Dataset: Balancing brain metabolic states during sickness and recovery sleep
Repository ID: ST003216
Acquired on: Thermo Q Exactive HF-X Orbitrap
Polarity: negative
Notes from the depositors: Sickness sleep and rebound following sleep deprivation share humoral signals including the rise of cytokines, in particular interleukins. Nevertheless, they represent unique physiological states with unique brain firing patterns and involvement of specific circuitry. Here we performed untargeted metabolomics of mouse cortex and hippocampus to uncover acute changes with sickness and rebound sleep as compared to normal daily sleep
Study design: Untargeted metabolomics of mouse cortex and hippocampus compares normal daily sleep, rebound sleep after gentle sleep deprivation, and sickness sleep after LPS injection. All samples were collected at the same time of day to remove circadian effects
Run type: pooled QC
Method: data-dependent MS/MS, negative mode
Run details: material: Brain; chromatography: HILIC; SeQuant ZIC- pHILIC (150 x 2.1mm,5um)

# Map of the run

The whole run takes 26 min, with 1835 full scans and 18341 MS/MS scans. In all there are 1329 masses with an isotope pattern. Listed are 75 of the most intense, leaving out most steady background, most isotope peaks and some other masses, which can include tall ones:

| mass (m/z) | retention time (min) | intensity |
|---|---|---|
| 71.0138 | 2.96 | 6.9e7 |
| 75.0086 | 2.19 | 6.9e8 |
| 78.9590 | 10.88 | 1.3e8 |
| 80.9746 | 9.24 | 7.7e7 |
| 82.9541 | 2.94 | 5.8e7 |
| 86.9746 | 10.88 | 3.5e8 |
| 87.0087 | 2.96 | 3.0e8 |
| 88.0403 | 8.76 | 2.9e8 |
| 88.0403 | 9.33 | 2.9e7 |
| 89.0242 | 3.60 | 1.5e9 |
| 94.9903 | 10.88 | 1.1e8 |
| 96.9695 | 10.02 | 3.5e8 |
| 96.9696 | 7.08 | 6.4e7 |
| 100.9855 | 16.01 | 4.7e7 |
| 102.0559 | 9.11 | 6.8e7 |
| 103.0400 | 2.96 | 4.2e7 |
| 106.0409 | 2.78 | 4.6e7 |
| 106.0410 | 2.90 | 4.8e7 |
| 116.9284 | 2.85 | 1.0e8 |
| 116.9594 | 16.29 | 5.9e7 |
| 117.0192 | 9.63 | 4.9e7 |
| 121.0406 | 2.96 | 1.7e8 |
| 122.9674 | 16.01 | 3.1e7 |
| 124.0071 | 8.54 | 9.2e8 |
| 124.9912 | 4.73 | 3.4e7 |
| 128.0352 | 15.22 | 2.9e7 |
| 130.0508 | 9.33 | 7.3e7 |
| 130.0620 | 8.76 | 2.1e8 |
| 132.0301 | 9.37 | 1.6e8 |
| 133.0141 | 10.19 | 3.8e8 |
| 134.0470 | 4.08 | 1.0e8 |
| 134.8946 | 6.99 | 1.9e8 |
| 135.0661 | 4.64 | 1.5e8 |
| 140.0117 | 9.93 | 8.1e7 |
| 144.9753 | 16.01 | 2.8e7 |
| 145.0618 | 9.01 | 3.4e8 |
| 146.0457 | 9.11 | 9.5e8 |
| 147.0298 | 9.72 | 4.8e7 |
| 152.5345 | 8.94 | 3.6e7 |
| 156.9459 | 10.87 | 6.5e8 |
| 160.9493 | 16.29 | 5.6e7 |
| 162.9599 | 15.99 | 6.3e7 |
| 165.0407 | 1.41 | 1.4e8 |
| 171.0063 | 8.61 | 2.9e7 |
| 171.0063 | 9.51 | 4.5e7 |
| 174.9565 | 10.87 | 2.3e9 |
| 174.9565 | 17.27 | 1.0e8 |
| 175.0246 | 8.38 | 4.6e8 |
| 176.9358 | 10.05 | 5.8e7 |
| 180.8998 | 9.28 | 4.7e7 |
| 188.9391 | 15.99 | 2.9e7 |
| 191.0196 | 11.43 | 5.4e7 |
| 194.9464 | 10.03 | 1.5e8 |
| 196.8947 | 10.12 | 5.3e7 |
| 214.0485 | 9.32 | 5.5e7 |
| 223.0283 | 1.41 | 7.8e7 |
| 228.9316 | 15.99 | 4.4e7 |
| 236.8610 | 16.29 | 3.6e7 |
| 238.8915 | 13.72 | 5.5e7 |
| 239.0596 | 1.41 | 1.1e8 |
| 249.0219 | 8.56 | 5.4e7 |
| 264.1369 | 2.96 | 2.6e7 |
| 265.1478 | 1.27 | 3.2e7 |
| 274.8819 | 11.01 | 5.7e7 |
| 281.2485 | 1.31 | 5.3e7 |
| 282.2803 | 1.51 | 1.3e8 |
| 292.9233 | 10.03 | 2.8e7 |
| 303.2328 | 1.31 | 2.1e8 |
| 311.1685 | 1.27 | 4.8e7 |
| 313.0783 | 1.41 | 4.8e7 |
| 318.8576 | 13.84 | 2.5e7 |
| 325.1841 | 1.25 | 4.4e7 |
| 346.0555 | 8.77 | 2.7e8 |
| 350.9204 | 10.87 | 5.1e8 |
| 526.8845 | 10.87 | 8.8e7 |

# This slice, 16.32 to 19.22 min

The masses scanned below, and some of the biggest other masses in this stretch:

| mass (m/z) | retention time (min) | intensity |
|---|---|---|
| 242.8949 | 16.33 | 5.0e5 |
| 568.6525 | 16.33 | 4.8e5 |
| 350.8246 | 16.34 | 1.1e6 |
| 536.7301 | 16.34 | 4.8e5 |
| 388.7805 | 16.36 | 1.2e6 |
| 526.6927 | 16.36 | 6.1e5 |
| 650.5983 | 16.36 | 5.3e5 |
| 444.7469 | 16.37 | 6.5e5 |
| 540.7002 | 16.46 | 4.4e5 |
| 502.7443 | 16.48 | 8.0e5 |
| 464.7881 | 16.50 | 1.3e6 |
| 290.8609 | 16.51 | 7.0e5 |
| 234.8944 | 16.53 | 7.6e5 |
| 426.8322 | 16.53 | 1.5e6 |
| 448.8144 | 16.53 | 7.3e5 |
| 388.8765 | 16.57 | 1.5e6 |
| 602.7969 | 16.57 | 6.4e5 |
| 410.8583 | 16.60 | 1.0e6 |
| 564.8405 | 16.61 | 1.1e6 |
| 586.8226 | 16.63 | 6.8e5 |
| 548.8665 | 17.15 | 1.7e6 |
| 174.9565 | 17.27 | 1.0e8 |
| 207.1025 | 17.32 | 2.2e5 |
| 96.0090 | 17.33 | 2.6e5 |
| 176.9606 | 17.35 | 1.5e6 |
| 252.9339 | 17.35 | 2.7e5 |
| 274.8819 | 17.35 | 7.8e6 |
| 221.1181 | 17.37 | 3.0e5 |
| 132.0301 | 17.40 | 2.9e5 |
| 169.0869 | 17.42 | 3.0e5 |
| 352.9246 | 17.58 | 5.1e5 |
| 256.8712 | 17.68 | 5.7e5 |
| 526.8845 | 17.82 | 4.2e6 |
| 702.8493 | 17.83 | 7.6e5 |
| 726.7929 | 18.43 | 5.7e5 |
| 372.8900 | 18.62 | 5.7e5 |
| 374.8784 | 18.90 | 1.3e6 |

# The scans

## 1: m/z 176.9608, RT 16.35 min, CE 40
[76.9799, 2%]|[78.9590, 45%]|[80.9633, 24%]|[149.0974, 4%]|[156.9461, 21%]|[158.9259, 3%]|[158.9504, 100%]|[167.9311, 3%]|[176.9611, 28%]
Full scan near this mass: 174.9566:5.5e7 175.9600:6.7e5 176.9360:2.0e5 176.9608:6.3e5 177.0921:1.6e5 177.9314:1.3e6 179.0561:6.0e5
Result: Likely inorganic or metal-containing ion. Confidence 0.80.

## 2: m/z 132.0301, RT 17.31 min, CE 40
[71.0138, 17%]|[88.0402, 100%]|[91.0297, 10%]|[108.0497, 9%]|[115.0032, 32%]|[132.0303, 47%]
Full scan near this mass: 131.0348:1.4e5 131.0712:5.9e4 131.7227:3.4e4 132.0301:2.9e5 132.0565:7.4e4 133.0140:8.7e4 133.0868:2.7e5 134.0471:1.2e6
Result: Ion formula C4H6NO4-; adduct and structure open. Confidence 1.00. Likely class: Carboxylic acids and derivatives.
Annotated peaks: 71.0138 C3H3O2- (CH3NO2 lost); 88.0402 C3H6NO2- (CO2 lost); 115.0032 C4H3O4- (NH3 lost); 132.0303 C4H6NO4- (precursor)

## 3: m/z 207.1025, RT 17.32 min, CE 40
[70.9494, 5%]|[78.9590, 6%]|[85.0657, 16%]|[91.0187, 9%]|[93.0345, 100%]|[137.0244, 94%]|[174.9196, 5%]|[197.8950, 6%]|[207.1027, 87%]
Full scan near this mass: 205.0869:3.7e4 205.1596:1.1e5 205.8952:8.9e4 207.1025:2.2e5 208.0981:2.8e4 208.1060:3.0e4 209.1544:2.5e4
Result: Likely formula C12H16O3 ([M-H]-, ion C12H15O3-). Confidence 1.00. Likely class: Benzene and substituted derivatives.
Annotated peaks: 85.0657 C5H9O- (C7H6O2 lost); 93.0345 C6H5O- (C6H10O2 lost); 137.0244 C7H5O3- (C5H10 lost); 207.1027 C12H15O3- (precursor)
Candidates for C12H16O3 [M-H]-, with the chance of each: Isoamyl salicylate, CC(C)CCOC(=O)c1ccccc1O, p=36%; Amyl salicylate, CCCCCOC(=O)c1ccccc1O, p=21%; 2-methylbutyl 2-hydroxybenzoate, CCC(C)COC(=O)c1ccccc1O, p=4%; other, p=39%

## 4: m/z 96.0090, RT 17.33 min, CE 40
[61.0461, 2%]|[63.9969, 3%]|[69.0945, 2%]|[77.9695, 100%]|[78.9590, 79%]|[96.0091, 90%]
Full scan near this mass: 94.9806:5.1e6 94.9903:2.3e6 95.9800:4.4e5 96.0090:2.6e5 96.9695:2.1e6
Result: Best ion formula, uncertain: C4H2NO2-. Some main peaks are unassigned, so the spectrum may be mixed. The spectrum may be mixed.

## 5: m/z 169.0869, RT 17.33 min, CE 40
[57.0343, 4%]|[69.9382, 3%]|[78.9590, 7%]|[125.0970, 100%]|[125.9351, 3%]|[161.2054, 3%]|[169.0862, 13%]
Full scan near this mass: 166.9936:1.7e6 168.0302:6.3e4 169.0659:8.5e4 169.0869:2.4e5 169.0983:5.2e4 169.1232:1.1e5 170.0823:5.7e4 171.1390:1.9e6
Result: Likely formula C9H14O3 ([M-H]-, ion C9H13O3-). Confidence 0.93.
Annotated peaks: 125.0970 C8H13O- (CO2 lost); 169.0862 C9H13O3- (precursor)

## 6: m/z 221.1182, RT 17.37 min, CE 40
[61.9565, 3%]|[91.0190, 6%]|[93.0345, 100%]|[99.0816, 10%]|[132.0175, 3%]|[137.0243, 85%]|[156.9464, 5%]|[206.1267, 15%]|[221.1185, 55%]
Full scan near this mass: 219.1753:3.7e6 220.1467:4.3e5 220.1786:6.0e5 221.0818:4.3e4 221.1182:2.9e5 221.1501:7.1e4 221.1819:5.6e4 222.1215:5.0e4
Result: [M-H]- of C13H18O3; a weak lead is Hexyl salicylate, CCCCCCOC(=O)c1ccccc1O or something close to it. Confidence 0.51. Likely class: Benzene and substituted derivatives.
Annotated peaks: 93.0345 C6H5O- (C7H12O2 lost); 99.0816 C6H11O- (C7H6O2 lost); 137.0243 C7H5O3- (C6H12 lost); 221.1185 C13H17O3- (precursor)
Candidates for C13H18O3 [M-H]-, with the chance of each: Hexyl salicylate, CCCCCCOC(=O)c1ccccc1O, p=41%; other, p=59%

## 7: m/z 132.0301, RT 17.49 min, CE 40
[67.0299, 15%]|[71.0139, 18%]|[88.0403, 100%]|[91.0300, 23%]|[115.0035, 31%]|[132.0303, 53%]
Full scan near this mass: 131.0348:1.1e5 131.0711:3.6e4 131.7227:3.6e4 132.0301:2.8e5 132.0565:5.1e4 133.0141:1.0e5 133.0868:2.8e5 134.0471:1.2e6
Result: Ion formula C4H6NO4-; adduct and structure open. Confidence 1.00. Likely class: Carboxylic acids and derivatives.
Annotated peaks: 71.0139 C3H3O2- (CH3NO2 lost); 88.0403 C3H6NO2- (CO2 lost); 115.0035 C4H3O4- (NH3 lost); 132.0303 C4H6NO4- (precursor)

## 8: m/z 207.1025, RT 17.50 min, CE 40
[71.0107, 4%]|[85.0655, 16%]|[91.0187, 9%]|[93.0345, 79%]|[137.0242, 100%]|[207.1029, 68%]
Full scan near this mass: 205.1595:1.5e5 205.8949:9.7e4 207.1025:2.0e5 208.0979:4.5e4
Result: Likely formula C12H16O3 ([M-H]-, ion C12H15O3-). Confidence 1.00. Likely class: Benzene and substituted derivatives.
Annotated peaks: 85.0655 C5H9O- (C7H6O2 lost); 93.0345 C6H5O- (C6H10O2 lost); 137.0242 C7H5O3- (C5H10 lost); 207.1029 C12H15O3- (precursor)
Candidates for C12H16O3 [M-H]-, with the chance of each: Isoamyl salicylate, CC(C)CCOC(=O)c1ccccc1O, p=36%; Amyl salicylate, CCCCCOC(=O)c1ccccc1O, p=21%; 2-methylbutyl 2-hydroxybenzoate, CCC(C)COC(=O)c1ccccc1O, p=4%; other, p=39%

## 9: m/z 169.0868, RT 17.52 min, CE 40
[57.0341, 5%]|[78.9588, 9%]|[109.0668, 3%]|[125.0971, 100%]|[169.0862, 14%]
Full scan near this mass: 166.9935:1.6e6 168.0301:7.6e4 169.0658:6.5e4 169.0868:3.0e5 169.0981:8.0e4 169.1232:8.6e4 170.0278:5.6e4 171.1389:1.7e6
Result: Likely formula C9H14O3 ([M-H]-, ion C9H13O3-). Confidence 0.98.
Annotated peaks: 57.0341 C3H5O- (C6H8O2 lost); 125.0971 C8H13O- (CO2 lost); 169.0862 C9H13O3- (precursor)
Candidates for C9H14O3 [M-H]-, with the chance of each: 1,2,2-trimethyl-4-oxocyclopentane-1-carboxylic acid, CC1(C)CC(=O)CC1(C)C(=O)O, p=6%; CC(=O)C1CC(C(=O)O)C1(C)C, p=6%; 2,2-dimethyl-4-oxocyclohexane-1-carboxylic acid, CC1(C)CC(=O)CCC1C(=O)O, p=3%; other, p=85%

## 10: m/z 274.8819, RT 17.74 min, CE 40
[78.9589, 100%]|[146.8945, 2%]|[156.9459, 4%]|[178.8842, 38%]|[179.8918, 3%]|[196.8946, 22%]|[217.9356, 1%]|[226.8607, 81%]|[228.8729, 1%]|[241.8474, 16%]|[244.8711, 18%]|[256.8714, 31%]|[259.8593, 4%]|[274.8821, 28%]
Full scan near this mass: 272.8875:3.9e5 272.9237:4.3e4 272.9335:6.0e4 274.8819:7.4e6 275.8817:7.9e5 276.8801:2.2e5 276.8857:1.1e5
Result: Likely inorganic or metal-containing ion. Confidence 0.80.

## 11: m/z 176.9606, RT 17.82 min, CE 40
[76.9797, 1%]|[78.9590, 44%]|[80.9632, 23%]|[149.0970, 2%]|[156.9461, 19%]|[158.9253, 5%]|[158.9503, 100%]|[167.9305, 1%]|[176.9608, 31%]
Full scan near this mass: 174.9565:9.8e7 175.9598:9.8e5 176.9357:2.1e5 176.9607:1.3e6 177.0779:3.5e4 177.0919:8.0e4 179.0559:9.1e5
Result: Likely inorganic or metal-containing ion. Confidence 0.80.

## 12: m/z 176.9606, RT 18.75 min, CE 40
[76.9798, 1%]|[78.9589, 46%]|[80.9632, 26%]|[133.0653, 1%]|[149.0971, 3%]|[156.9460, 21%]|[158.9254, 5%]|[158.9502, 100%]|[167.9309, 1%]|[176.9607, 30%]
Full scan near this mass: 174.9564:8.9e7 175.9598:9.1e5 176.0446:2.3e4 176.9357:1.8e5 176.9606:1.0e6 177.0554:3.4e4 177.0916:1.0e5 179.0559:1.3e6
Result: Likely inorganic or metal-containing ion. Confidence 0.80.

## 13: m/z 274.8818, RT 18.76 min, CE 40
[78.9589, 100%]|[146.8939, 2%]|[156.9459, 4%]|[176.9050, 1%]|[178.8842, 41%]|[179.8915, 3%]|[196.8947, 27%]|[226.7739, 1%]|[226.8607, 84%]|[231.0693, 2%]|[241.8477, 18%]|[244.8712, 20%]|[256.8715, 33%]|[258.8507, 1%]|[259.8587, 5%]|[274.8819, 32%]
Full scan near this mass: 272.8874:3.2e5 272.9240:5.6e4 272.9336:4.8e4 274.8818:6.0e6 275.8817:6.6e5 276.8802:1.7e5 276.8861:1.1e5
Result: Likely inorganic or metal-containing ion. Confidence 0.80.

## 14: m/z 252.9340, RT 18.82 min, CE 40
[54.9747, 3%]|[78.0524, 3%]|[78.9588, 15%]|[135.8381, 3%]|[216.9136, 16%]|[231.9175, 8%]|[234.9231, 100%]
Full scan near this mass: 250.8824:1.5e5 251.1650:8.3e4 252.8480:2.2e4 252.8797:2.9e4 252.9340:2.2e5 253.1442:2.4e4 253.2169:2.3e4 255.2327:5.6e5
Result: Likely inorganic or metal-containing ion. Confidence 0.80.

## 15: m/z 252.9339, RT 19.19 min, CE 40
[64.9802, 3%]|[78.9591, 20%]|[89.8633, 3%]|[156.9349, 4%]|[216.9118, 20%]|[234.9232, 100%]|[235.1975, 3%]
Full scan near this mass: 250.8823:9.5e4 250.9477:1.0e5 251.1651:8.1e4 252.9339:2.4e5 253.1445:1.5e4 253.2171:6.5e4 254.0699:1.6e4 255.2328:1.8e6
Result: Likely inorganic or metal-containing ion. Confidence 0.80.

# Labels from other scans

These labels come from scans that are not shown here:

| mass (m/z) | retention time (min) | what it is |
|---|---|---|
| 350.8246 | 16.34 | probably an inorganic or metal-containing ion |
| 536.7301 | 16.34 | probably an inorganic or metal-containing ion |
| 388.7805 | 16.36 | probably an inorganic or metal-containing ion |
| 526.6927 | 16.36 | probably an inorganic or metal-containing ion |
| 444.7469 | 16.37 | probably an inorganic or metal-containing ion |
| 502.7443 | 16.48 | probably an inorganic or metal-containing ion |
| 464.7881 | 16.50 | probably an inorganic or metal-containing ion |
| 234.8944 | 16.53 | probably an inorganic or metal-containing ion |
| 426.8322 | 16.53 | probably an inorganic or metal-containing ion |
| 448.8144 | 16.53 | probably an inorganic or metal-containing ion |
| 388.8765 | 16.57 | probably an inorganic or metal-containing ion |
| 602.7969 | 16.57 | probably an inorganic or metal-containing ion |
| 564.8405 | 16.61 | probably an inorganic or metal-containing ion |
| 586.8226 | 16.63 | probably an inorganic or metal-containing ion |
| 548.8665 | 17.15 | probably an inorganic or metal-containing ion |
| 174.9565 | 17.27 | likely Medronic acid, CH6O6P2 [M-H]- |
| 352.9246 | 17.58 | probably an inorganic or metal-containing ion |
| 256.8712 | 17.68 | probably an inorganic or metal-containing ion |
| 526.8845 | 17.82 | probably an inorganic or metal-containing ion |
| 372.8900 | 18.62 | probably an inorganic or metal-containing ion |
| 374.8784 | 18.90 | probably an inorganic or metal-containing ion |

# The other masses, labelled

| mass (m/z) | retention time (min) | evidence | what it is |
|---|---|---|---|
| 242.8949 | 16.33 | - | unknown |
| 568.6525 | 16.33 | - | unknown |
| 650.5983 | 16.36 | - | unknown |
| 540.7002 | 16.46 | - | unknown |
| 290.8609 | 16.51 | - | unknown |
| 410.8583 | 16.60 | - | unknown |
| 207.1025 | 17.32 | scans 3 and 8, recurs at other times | probably C12H16O3 [M-H]- (perhaps background, or a peak's tail) |
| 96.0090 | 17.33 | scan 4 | tentatively C4H2NO2- (the spectrum may be mixed) |
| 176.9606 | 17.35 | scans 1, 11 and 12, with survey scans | probably an isotope peak of 174.9565 |
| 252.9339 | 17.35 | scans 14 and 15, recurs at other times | probably an inorganic or metal-containing ion (perhaps background, or a peak's tail) |
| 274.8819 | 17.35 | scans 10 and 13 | probably an inorganic or metal-containing ion |
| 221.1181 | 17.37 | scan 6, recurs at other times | tentatively Hexyl salicylate or an isomer, C13H18O3 [M-H]- (perhaps background, or a peak's tail) |
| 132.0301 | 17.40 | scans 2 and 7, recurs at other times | C4H6NO4- (perhaps background, or a peak's tail) |
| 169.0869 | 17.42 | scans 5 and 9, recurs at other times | probably C9H14O3 [M-H]- (perhaps background, or a peak's tail) |
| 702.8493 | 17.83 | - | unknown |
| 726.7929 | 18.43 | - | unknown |